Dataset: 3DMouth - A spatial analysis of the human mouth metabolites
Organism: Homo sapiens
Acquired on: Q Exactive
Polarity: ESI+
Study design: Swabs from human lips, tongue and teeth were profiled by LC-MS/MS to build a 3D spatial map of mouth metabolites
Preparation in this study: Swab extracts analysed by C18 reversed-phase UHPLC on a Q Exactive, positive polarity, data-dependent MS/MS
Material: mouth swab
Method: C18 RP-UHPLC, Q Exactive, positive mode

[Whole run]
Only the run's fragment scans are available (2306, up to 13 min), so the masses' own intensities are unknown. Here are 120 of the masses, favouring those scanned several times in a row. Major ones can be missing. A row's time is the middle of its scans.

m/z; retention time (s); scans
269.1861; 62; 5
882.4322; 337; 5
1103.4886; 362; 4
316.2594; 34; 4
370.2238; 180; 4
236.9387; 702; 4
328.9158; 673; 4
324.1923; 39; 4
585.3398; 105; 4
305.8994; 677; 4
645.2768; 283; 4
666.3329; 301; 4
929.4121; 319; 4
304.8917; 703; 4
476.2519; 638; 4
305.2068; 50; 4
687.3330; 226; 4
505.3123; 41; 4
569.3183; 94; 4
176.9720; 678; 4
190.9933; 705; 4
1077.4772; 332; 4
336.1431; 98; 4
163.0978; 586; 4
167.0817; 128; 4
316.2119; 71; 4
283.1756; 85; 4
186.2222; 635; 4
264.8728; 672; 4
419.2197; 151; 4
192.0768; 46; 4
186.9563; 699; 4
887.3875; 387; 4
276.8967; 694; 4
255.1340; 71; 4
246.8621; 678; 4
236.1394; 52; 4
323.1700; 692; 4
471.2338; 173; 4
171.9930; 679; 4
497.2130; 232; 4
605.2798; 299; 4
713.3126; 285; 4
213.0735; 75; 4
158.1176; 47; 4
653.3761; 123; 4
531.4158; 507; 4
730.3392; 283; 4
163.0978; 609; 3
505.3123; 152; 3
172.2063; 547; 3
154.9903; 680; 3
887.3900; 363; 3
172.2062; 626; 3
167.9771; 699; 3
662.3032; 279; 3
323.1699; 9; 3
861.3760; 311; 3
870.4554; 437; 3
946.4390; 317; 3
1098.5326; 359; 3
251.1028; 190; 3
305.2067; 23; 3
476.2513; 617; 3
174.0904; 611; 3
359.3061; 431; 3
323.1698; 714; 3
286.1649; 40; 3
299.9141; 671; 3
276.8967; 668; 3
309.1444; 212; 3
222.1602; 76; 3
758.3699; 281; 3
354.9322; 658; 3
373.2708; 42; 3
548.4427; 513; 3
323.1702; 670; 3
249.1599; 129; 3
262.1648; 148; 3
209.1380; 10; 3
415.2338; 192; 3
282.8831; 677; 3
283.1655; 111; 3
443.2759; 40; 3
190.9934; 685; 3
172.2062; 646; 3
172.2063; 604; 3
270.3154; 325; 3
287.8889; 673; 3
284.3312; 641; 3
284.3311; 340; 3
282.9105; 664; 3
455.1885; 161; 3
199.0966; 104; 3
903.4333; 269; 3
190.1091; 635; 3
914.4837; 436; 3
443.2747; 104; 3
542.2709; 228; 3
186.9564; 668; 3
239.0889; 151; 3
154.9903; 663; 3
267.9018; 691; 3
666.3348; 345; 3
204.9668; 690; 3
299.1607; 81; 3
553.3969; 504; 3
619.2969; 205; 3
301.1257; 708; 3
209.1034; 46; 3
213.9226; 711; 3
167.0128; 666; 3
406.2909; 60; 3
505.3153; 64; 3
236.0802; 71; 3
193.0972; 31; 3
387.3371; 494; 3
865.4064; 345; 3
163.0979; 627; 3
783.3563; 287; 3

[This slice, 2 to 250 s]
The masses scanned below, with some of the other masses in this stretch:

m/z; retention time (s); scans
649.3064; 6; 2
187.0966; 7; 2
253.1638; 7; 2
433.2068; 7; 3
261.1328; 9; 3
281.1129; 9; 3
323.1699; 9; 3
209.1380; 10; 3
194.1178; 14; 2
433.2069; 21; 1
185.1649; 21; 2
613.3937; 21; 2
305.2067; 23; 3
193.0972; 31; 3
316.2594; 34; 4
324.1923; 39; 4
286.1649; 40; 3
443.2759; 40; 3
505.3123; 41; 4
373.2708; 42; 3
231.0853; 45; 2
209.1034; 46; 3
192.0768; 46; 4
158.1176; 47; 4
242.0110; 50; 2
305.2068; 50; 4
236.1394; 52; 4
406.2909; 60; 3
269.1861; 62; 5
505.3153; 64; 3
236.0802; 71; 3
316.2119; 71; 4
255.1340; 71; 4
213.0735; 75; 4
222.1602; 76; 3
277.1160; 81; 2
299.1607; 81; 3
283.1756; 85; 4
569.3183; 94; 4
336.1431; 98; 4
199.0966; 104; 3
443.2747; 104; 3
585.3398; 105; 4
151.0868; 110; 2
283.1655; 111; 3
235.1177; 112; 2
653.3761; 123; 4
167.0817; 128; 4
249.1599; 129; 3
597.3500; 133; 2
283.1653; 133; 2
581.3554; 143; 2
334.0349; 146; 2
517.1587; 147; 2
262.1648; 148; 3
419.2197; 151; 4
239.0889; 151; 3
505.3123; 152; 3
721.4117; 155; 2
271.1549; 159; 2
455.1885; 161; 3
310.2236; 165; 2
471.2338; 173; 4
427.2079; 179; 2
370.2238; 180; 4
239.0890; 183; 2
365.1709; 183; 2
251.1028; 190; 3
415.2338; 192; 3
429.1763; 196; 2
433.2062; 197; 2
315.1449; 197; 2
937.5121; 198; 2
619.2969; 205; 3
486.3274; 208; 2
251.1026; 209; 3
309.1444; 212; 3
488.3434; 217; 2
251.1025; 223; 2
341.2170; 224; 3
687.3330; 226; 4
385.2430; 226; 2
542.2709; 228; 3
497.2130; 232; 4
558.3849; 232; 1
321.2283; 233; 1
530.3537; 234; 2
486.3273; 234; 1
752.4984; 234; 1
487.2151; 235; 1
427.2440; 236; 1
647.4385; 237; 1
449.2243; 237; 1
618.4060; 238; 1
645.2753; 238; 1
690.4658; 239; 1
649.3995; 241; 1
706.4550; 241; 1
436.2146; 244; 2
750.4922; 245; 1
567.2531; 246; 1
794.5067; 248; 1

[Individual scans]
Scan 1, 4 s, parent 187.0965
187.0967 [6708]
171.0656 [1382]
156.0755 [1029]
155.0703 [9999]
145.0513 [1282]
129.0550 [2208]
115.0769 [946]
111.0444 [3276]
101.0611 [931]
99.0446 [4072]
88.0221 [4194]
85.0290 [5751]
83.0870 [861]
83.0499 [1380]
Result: Likely formula C9H14O4 ([M+H]+, ion C9H15O4+). Confidence 0.72.
Annotated peaks: 83.0499: C5H7O+; 83.0870: C6H11+; 85.0290: C4H5O2+; 99.0446: C5H7O2+; 101.0611: C5H9O2+; 111.0444: C6H7O2+; 115.0769: C6H11O2+; 129.0550: C6H9O3+; 145.0513: C6H9O4+; 171.0656: C8H11O4+; 187.0967: C9H15O4+ (precursor)
Structure candidates for C9H14O4 [M+H]+, most likely first: 4-(1-methoxyethoxy)-2,5-dimethylfuran-3-one, COC(C)OC1=C(C)OC(C)C1=O: 16%; other: 84%

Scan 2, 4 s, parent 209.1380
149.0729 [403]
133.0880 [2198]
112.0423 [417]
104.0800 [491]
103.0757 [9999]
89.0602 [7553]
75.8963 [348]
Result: [M+H]+ of C9H20O5, probably COCCOCCOCCOCCO. Confidence 0.71.
Annotated peaks: 89.0602: C4H9O2+; 103.0757: C5H11O2+ (*CCOCCOC); 133.0880: C6H13O3+
Structure candidates for C9H20O5 [M+H]+, most likely first: COCCOCCOCCOCCO: 71%; other: 29%

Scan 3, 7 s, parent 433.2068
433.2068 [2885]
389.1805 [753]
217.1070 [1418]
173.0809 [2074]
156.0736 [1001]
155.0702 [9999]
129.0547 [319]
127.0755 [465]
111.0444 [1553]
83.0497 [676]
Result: Tentatively 1,4,7,14,17,20-hexaoxacyclohexacosane-8,13,21,26-tetrone, O=C1CCCCC(=O)OCCOCCOC(=O)CCCCC(=O)OCCOCCO1 (C20H32O10, [M+H]+). Confidence 0.67.
Annotated peaks: 83.0497: C5H7O+; 111.0444: C6H7O2+; 127.0755: C7H11O2+; 173.0809: C8H13O4+; 217.1070: C10H17O5+; 389.1805: C18H29O9+; 433.2068: C20H33O10+ (precursor)
Structure candidates for C20H32O10 [M+H]+, most likely first: 1,4,7,14,17,20-hexaoxacyclohexacosane-8,13,21,26-tetrone, O=C1CCCCC(=O)OCCOCCOC(=O)CCCCC(=O)OCCOCCO1: 67%; other: 33%

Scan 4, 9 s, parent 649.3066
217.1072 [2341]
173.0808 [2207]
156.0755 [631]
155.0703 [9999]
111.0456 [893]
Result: Tentative composition C30H49O15+. Confidence 0.66.
Annotated peaks: 111.0456: C6H7O2+; 173.0808: C8H13O4+; 217.1072: C10H17O5+
Structure candidates for C30H48O15 [M+H]+, most likely first: O=C1CCCCC(=O)OCCOCCOC(=O)CCCCC(=O)OCCOCCOC(=O)CCCCC(=O)OCCOCCO1 (in silico): 22%; other: 78%

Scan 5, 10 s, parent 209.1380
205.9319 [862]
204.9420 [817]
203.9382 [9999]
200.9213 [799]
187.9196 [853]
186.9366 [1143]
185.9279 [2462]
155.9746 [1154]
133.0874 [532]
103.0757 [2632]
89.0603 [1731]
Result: The ion is C9H21O5+. Much of the strong signal is not assigned to this ion.

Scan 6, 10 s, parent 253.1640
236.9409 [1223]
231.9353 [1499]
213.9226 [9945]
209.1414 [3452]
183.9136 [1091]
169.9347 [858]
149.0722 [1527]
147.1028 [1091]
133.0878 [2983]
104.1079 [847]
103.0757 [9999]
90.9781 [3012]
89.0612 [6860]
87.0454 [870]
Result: [M+H]+ of C11H24O6; a weak lead is 2,5,8,11,14-Pentaoxahexadecan-16-ol, COCCOCCOCCOCCOCCO or something close to it. Confidence 0.64.
Annotated peaks: 87.0454: C4H7O2+; 89.0612: C4H9O2+; 103.0757: C5H11O2+; 133.0878: C6H13O3+; 147.1028: C7H15O3+; 209.1414: C9H21O5+
Structure candidates for C11H24O6 [M+H]+, most likely first: 2,5,8,11,14-Pentaoxahexadecan-16-ol, COCCOCCOCCOCCOCCO: 38%; other: 62%

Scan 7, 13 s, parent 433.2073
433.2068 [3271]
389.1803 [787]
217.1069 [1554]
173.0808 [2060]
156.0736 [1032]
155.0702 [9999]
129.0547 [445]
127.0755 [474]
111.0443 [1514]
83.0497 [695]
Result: Tentatively 1,4,7,14,17,20-hexaoxacyclohexacosane-8,13,21,26-tetrone, O=C1CCCCC(=O)OCCOCCOC(=O)CCCCC(=O)OCCOCCO1 (C20H32O10, [M+H]+). Confidence 0.67. Likely class: Carboxylic acids and derivatives.
Annotated peaks: 83.0497: C5H7O+; 111.0443: C6H7O2+; 127.0755: C7H11O2+; 129.0547: C6H9O3+; 173.0808: C8H13O4+; 217.1069: C10H17O5+; 389.1803: C18H29O9+; 433.2068: C20H33O10+ (precursor)
Structure candidates for C20H32O10 [M+H]+, most likely first: 1,4,7,14,17,20-hexaoxacyclohexacosane-8,13,21,26-tetrone, O=C1CCCCC(=O)OCCOCCOC(=O)CCCCC(=O)OCCOCCO1: 67%; other: 33%

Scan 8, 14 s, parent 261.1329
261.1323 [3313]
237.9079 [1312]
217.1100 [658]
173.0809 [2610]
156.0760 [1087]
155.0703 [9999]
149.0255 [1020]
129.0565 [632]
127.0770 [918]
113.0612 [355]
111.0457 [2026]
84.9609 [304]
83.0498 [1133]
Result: Likely magnesium adduct ion: MgC12H19N3O2+. Confidence 0.65.

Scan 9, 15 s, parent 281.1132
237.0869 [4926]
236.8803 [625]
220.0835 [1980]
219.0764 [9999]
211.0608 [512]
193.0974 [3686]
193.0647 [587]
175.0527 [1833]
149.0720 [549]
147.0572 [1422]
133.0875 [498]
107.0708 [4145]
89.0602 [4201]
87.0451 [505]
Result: Tentative composition C13H17N2O5+. This scan alone may not settle the call. Confidence 0.66.
Annotated peaks: 87.0451: C4H7O2+; 89.0602: C4H9O2+; 107.0708: C4H11O3+; 133.0875: C6H13O3+; 147.0572: C8H7N2O+; 149.0720: C8H9N2O+; 175.0527: C9H7N2O2+; 193.0974: C10H13N2O2+; 211.0608: C10H11O5+; 219.0764: C11H11N2O3+; 237.0869: C11H13N2O4+
Structure candidates for C13H18N2O6 [M+H-H2O]+, most likely first: Cc1ccc(NC(=O)OCCO)cc1NC(=O)OCCO: 21%; other: 79%

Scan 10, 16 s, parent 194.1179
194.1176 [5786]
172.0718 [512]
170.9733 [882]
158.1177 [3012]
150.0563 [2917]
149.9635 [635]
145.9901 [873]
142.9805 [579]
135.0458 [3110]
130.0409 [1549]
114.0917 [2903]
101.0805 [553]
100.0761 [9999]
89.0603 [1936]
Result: Likely formula C11H15NO2 ([M+H]+, ion C11H16NO2+). Confidence 0.85.
Annotated peaks: 100.0761: C5H10NO+; 114.0917: C6H12NO+; 135.0458: C8H7O2+; 150.0563: C8H8NO2+; 194.1176: C11H16NO2+ (precursor)

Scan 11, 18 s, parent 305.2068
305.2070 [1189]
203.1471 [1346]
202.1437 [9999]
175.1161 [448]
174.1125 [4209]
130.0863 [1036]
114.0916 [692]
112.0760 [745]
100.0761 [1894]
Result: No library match. Ranked ion formulas (unconfirmed): C14H29N2O5+, score 0.48.

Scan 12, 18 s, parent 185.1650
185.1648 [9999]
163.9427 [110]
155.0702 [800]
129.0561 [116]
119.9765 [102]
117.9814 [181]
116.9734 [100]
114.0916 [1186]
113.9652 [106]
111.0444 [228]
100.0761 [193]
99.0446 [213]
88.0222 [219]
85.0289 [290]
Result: Tentative composition C10H21N2O+. This scan alone may not settle the call.

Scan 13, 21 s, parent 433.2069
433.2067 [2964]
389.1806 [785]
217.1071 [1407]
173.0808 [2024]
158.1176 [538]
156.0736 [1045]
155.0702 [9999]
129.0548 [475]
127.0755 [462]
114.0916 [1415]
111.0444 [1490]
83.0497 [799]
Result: Tentatively 1,4,7,14,17,20-hexaoxacyclohexacosane-8,13,21,26-tetrone, O=C1CCCCC(=O)OCCOCCOC(=O)CCCCC(=O)OCCOCCO1 (C20H32O10, [M+H]+). Confidence 0.66. Likely class: Carboxylic acids and derivatives.
Annotated peaks: 83.0497: C5H7O+; 111.0444: C6H7O2+; 127.0755: C7H11O2+; 129.0548: C6H9O3+; 173.0808: C8H13O4+; 217.1071: C10H17O5+; 389.1806: C18H29O9+; 433.2067: C20H33O10+ (precursor)
Structure candidates for C20H32O10 [M+H]+, most likely first: 1,4,7,14,17,20-hexaoxacyclohexacosane-8,13,21,26-tetrone, O=C1CCCCC(=O)OCCOCCOC(=O)CCCCC(=O)OCCOCCO1: 66%; other: 34%

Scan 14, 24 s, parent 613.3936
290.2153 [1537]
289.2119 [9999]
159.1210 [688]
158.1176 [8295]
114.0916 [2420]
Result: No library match. No confident formula.

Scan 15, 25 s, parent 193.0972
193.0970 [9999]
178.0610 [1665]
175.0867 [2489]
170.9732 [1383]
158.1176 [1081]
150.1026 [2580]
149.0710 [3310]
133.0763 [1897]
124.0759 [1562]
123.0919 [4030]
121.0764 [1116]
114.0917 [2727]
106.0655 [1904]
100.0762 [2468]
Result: Likely formula C10H12N2O2 ([M+H]+, ion C10H13N2O2+). Confidence 0.87.
Annotated peaks: 100.0762: C5H10NO+; 106.0655: C7H8N+; 121.0764: C7H9N2+; 123.0919: C7H11N2+; 124.0759: C7H10NO+; 133.0763: C8H9N2+; 149.0710: C8H9N2O+; 175.0867: C10H11N2O+; 193.0970: C10H13N2O2+ (precursor)

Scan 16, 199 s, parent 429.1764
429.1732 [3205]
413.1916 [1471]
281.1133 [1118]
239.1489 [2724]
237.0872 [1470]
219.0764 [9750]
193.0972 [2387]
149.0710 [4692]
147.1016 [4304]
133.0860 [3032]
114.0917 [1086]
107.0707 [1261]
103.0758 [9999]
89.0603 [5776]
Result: Likely formula C18H30O10 ([M+Na]+, ion C18H30NaO10+). This scan alone may not settle the call. Confidence 0.77.
Annotated peaks: 89.0603: C4H9O2+; 103.0758: C5H11O2+; 107.0707: C4H11O3+; 133.0860: C6H13O3+; 147.1016: C7H15O3+; 239.1489: C10H23O6+; 429.1732: C18H30NaO10+ (precursor)
Structure candidates for C18H30O10 [M+Na]+, most likely first: O=C(O)CCCCC(=O)OCCOCCOCCOC(=O)CCCCC(=O)O: 27%; other: 73%

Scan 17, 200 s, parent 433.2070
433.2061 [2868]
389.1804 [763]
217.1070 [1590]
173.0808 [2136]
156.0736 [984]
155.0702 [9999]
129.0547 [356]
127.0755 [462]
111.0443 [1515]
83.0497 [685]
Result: Tentatively 1,4,7,14,17,20-hexaoxacyclohexacosane-8,13,21,26-tetrone, O=C1CCCCC(=O)OCCOCCOC(=O)CCCCC(=O)OCCOCCO1 (C20H32O10, [M+H]+). Confidence 0.67. Likely class: Carboxylic acids and derivatives.
Annotated peaks: 83.0497: C5H7O+; 111.0443: C6H7O2+; 127.0755: C7H11O2+; 173.0808: C8H13O4+; 217.1070: C10H17O5+; 389.1804: C18H29O9+; 433.2061: C20H33O10+ (precursor)
Structure candidates for C20H32O10 [M+H]+, most likely first: 1,4,7,14,17,20-hexaoxacyclohexacosane-8,13,21,26-tetrone, O=C1CCCCC(=O)OCCOCCOC(=O)CCCCC(=O)OCCOCCO1: 67%; other: 33%

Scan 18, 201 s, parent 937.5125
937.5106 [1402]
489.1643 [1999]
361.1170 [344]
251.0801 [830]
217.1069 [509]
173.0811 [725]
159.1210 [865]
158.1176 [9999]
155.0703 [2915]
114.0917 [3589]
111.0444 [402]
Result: Tentative composition C42H81O22+. This ion alone may not settle the call. Much of the strong signal is not assigned to this ion.

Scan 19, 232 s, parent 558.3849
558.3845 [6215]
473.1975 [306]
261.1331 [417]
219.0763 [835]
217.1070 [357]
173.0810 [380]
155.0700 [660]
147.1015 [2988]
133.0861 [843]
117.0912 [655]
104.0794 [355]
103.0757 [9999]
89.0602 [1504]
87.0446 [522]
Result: Likely formula C26H52O11 ([M+NH4]+, ion C26H56NO11+). Confidence 0.85.
Annotated peaks: 87.0446: C4H7O2+; 89.0602: C4H9O2+; 103.0757: C5H11O2+; 117.0912: C6H13O2+; 133.0861: C6H13O3+; 147.1015: C7H15O3+; 261.1331: C12H21O6+; 558.3845: C26H56NO11+ (precursor)
Structure candidates, most likely first: COCCOCCOCCOCCOCCOCCOCCOCCOCCCCC(=O)OC(C)(C)C as [M+NH4]+ (in silico): 8%; CCCNCCOCCOCCOCCOCCOCCOCCOCCOCCOCCOCCOC as [M+H]+: 7%; COCCOCCOCCOCCOCCOCCOCCOCCOC(C)C(=O)OC(C)CC(C)C as [M+NH4]+: 3%; other: 82%

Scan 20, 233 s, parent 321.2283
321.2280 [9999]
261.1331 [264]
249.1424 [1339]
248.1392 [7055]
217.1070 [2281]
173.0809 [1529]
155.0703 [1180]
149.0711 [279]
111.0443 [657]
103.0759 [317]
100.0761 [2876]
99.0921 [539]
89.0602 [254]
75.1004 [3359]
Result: [M+H]+ of C17H28N4O2; a weak lead is CCN(CC)C(=O)Nc1ccc(C)c(NC(=O)N(CC)CC)c1 or something close to it. Confidence 0.51.
Annotated peaks: 99.0921: C5H11N2+; 100.0761: C5H10NO+; 103.0759: C5H11O2+; 111.0443: C6H7O2+; 173.0809: C9H9N4+; 248.1392: C13H18N3O2+; 321.2280: C17H29N4O2+ (precursor)
Structure candidates for C17H28N4O2 [M+H]+, most likely first: CCN(CC)C(=O)Nc1ccc(C)c(NC(=O)N(CC)CC)c1: 31%; CCN(CC)C(=O)Nc1cccc(NC(=O)N(CC)CC)c1C: 4%; other: 65%

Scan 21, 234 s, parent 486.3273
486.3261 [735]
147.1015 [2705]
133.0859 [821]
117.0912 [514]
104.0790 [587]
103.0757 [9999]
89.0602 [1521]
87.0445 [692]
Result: Tentatively C=CCOCCOCCOCCOCCOCCOCCOCCOCCOCCOC (C22H44O10, [M+NH4]+). Confidence 0.60. Likely class: Organooxygen compounds.
Annotated peaks: 87.0445: C4H7O2+; 89.0602: C4H9O2+; 103.0757: C5H11O2+; 117.0912: C6H13O2+; 133.0859: C6H13O3+; 147.1015: C7H15O3+; 486.3261: C22H48NO10+ (precursor)
Structure candidates for C22H44O10 [M+NH4]+, most likely first: C=CCOCCOCCOCCOCCOCCOCCOCCOCCOCCOC: 60%; other: 40%

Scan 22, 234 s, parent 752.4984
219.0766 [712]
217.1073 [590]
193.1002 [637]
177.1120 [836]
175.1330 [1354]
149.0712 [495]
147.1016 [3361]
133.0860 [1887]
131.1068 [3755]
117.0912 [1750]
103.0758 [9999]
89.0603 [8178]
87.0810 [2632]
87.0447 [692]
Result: Likely formula C34H70O16 ([M+NH4]+, ion C34H74NO16+). Confidence 0.84.
Annotated peaks: 87.0447: C4H7O2+; 87.0810: C5H11O+; 89.0603: C4H9O2+; 103.0758: C5H11O2+; 117.0912: C6H13O2+; 131.1068: C7H15O2+; 133.0860: C6H13O3+; 147.1016: C7H15O3+; 175.1330: C9H19O3+; 177.1120: C8H17O4+; 193.1002: C15H13+; 217.1073: C10H17O5+
Structure candidates for C34H70O16 [M+NH4]+, most likely first: CCCOCCOCCOCCOCCOCCOCCOCCOCCOCCOCCOCCOCCOCCOCCOCCOC: 24%; COCCOCCOCCOCCOCCOCCOCCOCCOCCOCCOCCOCCOCCOCCOCCOC(C)C (in silico): 5%; other: 71%

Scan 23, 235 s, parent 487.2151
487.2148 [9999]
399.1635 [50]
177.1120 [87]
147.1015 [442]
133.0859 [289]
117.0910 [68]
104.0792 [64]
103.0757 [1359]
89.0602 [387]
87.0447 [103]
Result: Likely formula C21H36O11 ([M+Na]+, ion C21H36NaO11+). This ion alone may not settle the call. Confidence 0.89.
Annotated peaks: 87.0447: C4H7O2+; 89.0602: C4H9O2+; 103.0757: C5H11O2+; 117.0910: C6H13O2+; 133.0859: C6H13O3+; 147.1015: C7H15O3+; 177.1120: C8H17O4+; 487.2148: C21H36NaO11+ (precursor)

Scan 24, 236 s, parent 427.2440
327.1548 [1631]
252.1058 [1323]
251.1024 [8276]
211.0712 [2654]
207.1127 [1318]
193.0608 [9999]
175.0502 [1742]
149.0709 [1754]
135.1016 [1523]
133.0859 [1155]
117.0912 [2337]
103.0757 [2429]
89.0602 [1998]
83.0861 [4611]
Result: Tentative composition C21H35N2O7+. Confidence 0.81.
Annotated peaks: 83.0861: C6H11+; 89.0602: C4H9O2+; 103.0757: C5H11O2+; 117.0912: C6H13O2+; 133.0859: C6H13O3+; 135.1016: C6H15O3+; 149.0709: C8H9N2O+; 175.0502: C9H7N2O2+; 193.0608: C9H9N2O3+; 207.1127: C11H15N2O2+; 211.0712: C9H11N2O4+; 251.1024: C12H15N2O4+; 327.1548: C15H23N2O6+

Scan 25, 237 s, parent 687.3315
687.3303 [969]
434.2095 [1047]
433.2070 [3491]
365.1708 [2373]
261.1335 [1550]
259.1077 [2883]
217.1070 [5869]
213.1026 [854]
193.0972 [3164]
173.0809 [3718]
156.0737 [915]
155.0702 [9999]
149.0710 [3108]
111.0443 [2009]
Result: Tentative composition C32H51N2O14+. Confidence 0.85.
Annotated peaks: 111.0443: C6H7O2+; 149.0710: C8H9N2O+; 173.0809: C8H13O4+; 193.0972: C10H13N2O2+; 213.1026: C13H13N2O+; 217.1070: C10H17O5+; 259.1077: C14H15N2O3+; 261.1335: C12H21O6+; 365.1708: C18H25N2O6+; 687.3303: C32H51N2O14+ (precursor)

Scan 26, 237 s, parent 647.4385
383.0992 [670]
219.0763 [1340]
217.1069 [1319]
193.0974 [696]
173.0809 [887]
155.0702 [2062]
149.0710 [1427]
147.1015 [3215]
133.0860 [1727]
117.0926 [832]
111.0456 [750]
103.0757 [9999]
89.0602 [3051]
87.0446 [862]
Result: Likely formula C30H60O13 ([M+NH4]+, ion C30H64NO13+). The selected precursor is its M+1 isotope peak. Confidence 0.78.

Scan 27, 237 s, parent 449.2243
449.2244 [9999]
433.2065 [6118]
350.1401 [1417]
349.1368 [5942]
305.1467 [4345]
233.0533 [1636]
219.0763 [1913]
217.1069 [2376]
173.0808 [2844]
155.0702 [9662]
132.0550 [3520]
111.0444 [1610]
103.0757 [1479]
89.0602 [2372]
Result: Tentative composition C21H34N2NaO7+. This ion alone may not settle the call. Confidence 0.76.
Annotated peaks: 89.0602: C4H9O2+; 103.0757: C5H11O2+; 111.0444: C6H7O2+; 233.0533: C9H10N2NaO4+; 305.1467: C14H22N2NaO4+; 349.1368: C15H22N2NaO6+; 449.2244: C21H34N2NaO7+ (precursor)

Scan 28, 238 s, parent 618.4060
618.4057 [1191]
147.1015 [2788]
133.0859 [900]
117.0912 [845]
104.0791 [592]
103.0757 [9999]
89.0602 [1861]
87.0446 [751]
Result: Tentatively C=CCOCCOCCOCCOCCOCCOCCOCCOCCOCCOCCOCCOCCOC (C28H56O13, [M+NH4]+). Confidence 0.56.
Annotated peaks: 87.0446: C4H7O2+; 89.0602: C4H9O2+; 103.0757: C5H11O2+; 117.0912: C6H13O2+; 133.0859: C6H13O3+; 147.1015: C7H15O3+; 618.4057: C28H60NO13+ (precursor)
Structure candidates for C28H56O13 [M+NH4]+, most likely first: C=CCOCCOCCOCCOCCOCCOCCOCCOCCOCCOCCOCCOCCOC: 56%; COCCOCCOCCOCCOCCOCCOCCOCCOCCOCCOCCOC1CCCCO1: 5%; C=COCCCOCCOCCOCCOCCOCCOCCOCCOCCOCCOCCOCCOC: 3%; other: 36%

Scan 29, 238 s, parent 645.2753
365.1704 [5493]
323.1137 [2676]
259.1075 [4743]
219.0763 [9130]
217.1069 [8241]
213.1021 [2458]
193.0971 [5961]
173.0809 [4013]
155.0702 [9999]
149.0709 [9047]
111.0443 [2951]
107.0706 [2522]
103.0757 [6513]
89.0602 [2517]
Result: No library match. No confident formula. By mass alone: 89.0602 C4H9O2+. Commonly read as 89.0602 (polyethylene glycol unit), though other structures fit.

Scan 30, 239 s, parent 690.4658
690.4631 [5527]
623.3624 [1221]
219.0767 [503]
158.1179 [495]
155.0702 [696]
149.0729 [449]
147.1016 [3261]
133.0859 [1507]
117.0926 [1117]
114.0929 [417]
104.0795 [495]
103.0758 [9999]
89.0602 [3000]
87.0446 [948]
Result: Tentative composition C32H68NO14+. Confidence 0.52.
Annotated peaks: 87.0446: C4H7O2+; 89.0602: C4H9O2+; 103.0758: C5H11O2+; 117.0926: C6H13O2+; 133.0859: C6H13O3+; 147.1016: C7H15O3+; 158.1179: C8H16NO2+; 690.4631: C32H68NO14+ (precursor)

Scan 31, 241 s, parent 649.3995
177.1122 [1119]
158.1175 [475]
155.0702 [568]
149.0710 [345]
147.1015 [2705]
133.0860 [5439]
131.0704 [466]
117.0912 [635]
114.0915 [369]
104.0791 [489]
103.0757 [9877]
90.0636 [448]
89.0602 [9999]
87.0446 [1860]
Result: Tentatively COCCOCCOCCOCCOCCOCCOCCOCCOCCOCCOCCOCCOCCOCCO (C29H60O15, [M+H]+). Confidence 0.56.
Annotated peaks: 87.0446: C4H7O2+; 89.0602: C4H9O2+; 103.0757: C5H11O2+; 117.0912: C6H13O2+; 131.0704: C6H11O3+; 133.0860: C6H13O3+; 147.1015: C7H15O3+; 177.1122: C8H17O4+
Structure candidates for C29H60O15 [M+H]+, most likely first: COCCOCCOCCOCCOCCOCCOCCOCCOCCOCCOCCOCCOCCOCCO: 56%; other: 44%

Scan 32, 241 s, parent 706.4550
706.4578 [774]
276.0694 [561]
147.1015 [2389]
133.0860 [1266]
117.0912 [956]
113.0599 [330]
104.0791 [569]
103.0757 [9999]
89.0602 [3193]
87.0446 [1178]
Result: Tentative composition C32H68NO15+. Confidence 0.78.
Annotated peaks: 87.0446: C4H7O2+; 89.0602: C4H9O2+; 103.0757: C5H11O2+; 117.0912: C6H13O2+; 133.0860: C6H13O3+; 147.1015: C7H15O3+; 706.4578: C32H68NO15+ (precursor)

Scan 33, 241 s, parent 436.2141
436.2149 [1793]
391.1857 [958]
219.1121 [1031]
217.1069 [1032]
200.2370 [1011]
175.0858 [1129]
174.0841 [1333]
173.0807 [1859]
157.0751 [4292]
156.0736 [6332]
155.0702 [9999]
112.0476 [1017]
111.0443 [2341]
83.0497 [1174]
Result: Likely magnesium adduct ion: MgC16H34N3O9+. Confidence 0.76.

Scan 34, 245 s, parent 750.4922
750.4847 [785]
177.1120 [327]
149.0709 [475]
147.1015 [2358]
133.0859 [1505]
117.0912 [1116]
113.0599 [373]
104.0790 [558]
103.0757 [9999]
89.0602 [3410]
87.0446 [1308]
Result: Likely formula C34H68O16 ([M+NH4]+, ion C34H72NO16+). This scan alone may not settle the call. Confidence 0.71.
Annotated peaks: 87.0446: C4H7O2+; 89.0602: C4H9O2+; 103.0757: C5H11O2+; 117.0912: C6H13O2+; 133.0859: C6H13O3+; 147.1015: C7H15O3+; 750.4847: C34H72NO16+ (precursor)
Structure candidates for C34H68O16 [M+NH4]+, most likely first: C=CCOCCOCCOCCOCCOCCOCCOCCOCCOCCOCCOCCOCCOCCOCCOCCOC: 31%; other: 69%

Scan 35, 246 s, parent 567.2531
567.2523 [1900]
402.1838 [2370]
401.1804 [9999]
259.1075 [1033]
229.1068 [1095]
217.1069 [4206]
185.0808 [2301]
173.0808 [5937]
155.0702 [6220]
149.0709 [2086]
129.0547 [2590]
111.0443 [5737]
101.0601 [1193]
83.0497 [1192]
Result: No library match. Ranked ion formulas (unconfirmed): C27H39N2O11+, score 0.12.

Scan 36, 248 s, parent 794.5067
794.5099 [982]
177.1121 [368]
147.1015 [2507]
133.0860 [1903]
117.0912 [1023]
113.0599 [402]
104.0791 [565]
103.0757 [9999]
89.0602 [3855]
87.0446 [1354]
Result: Tentative composition C36H76NO17+. Confidence 0.78.
Annotated peaks: 87.0446: C4H7O2+; 89.0602: C4H9O2+; 103.0757: C5H11O2+; 113.0599: C6H9O2+; 117.0912: C6H13O2+; 133.0860: C6H13O3+; 147.1015: C7H15O3+; 794.5099: C36H76NO17+ (precursor)
Structure candidates for C36H72O17 [M+NH4]+, most likely first: C=CCOCCOCCOCCOCCOCCOCCOCCOCCOCCOCCOCCOCCOCCOCCOCCOCCOC: 39%; C=COCCCOCCOCCOCCOCCOCCOCCOCCOCCOCCOCCOCCOCCOCCOCCOCCOC: 6%; other: 55%

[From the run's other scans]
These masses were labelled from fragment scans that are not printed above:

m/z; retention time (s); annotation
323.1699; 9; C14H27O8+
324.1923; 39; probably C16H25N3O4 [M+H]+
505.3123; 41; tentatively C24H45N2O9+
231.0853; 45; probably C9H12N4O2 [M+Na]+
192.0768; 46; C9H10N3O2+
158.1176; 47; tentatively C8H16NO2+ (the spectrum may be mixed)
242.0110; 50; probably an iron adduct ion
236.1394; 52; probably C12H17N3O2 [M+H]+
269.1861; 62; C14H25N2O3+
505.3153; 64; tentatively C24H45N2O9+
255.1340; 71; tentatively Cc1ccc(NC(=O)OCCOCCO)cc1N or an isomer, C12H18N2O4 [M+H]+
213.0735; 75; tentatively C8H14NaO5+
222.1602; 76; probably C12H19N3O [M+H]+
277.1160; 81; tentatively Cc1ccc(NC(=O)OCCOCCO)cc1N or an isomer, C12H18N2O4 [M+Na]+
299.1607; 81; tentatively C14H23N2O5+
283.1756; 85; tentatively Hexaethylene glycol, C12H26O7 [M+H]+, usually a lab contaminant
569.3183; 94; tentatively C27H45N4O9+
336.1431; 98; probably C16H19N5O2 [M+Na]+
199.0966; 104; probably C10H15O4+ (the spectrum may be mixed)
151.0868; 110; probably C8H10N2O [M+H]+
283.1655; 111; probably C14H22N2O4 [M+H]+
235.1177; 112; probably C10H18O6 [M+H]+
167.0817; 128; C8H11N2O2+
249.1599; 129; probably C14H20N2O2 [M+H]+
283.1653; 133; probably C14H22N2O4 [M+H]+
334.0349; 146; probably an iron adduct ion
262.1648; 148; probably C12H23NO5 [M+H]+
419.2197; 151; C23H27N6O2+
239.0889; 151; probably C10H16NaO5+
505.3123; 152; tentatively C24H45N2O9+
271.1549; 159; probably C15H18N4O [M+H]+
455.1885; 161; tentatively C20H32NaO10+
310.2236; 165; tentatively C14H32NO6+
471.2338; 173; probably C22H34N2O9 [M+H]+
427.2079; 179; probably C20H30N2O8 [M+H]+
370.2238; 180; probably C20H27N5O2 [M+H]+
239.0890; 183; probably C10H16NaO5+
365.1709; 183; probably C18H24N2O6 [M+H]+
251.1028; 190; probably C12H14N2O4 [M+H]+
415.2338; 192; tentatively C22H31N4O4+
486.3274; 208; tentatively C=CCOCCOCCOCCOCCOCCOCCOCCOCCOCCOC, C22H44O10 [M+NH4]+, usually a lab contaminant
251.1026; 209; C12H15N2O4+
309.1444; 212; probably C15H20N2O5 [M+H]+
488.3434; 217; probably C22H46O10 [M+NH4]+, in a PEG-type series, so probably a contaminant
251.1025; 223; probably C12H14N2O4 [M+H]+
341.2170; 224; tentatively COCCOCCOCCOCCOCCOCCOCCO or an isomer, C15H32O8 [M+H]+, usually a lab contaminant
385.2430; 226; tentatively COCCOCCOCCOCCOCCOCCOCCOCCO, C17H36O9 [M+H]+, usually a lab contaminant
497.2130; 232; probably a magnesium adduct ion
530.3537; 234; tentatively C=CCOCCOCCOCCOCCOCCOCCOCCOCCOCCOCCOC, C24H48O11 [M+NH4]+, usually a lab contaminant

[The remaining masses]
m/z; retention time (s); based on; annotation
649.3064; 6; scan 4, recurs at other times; tentatively C30H49O15+ (perhaps background, or a peak's tail)
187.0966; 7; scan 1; probably C9H14O4 [M+H]+
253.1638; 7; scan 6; tentatively 2,5,8,11,14-Pentaoxahexadecan-16-ol or an isomer, C11H24O6 [M+H]+, usually a lab contaminant
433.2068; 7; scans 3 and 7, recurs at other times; tentatively 1,4,7,14,17,20-hexaoxacyclohexacosane-8,13,21,26-tetrone, C20H32O10 [M+H]+, usually a lab contaminant (perhaps background, or a peak's tail)
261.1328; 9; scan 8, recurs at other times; probably a magnesium adduct ion (perhaps background, or a peak's tail)
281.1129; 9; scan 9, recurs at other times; tentatively C13H17N2O5+ (perhaps background, or a peak's tail)
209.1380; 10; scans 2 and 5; likely COCCOCCOCCOCCO, C9H20O5 [M+H]+, usually a lab contaminant
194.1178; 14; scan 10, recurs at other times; probably C11H15NO2 [M+H]+ (perhaps background, or a peak's tail)
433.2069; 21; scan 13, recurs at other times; tentatively 1,4,7,14,17,20-hexaoxacyclohexacosane-8,13,21,26-tetrone, C20H32O10 [M+H]+, usually a lab contaminant (perhaps background, or a peak's tail)
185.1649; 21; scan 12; tentatively C10H21N2O+
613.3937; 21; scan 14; unknown
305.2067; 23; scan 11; unknown
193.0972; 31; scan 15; probably C10H12N2O2 [M+H]+
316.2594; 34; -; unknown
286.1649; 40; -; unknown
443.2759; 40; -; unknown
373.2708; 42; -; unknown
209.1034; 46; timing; probably [M+H]+ of the molecule that gives 231.0853 (C9H12N4O2)
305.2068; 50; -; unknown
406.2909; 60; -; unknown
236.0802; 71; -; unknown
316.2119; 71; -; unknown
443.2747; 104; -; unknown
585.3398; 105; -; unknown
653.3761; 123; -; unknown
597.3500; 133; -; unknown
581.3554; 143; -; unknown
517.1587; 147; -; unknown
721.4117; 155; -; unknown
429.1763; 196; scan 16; probably C18H30O10 [M+Na]+
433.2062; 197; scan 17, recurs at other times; tentatively 1,4,7,14,17,20-hexaoxacyclohexacosane-8,13,21,26-tetrone, C20H32O10 [M+H]+, usually a lab contaminant (perhaps background, or a peak's tail)
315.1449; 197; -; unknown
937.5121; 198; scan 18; tentatively C42H81O22+ (the spectrum may be mixed)
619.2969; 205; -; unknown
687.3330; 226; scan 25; tentatively C32H51N2O14+
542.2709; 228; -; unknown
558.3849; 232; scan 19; probably C26H52O11 [M+NH4]+, in a PEG-type series, so probably a contaminant
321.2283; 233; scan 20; tentatively CCN(CC)C(=O)Nc1ccc(C)c(NC(=O)N(CC)CC)c1 or an isomer, C17H28N4O2 [M+H]+
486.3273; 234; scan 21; tentatively C=CCOCCOCCOCCOCCOCCOCCOCCOCCOCCOC, C22H44O10 [M+NH4]+, usually a lab contaminant
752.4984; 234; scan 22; probably C34H70O16 [M+NH4]+
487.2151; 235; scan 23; probably C21H36O11 [M+Na]+
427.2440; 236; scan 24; tentatively C21H35N2O7+
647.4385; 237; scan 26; perhaps an isotope peak of C30H64NO13+
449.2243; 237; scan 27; tentatively C21H34N2NaO7+
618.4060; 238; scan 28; tentatively C=CCOCCOCCOCCOCCOCCOCCOCCOCCOCCOCCOCCOCCOC, C28H56O13 [M+NH4]+, usually a lab contaminant
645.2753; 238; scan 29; unknown
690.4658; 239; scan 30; tentatively C32H68NO14+, in a PEG-type series, so probably a contaminant
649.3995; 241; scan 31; tentatively COCCOCCOCCOCCOCCOCCOCCOCCOCCOCCOCCOCCOCCOCCO, C29H60O15 [M+H]+, usually a lab contaminant
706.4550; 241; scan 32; tentatively C32H68NO15+, in a PEG-type series, so probably a contaminant
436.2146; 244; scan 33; probably a magnesium adduct ion
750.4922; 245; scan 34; probably C34H68O16 [M+NH4]+
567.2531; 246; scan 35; unknown
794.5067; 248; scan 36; tentatively C36H76NO17+, in a PEG-type series, so probably a contaminant

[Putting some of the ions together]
- At 45 s, 2 masses probably come from one molecule, C9H12N4O2: 231.0853 [M+Na]+ and 209.1034 [M+H]+.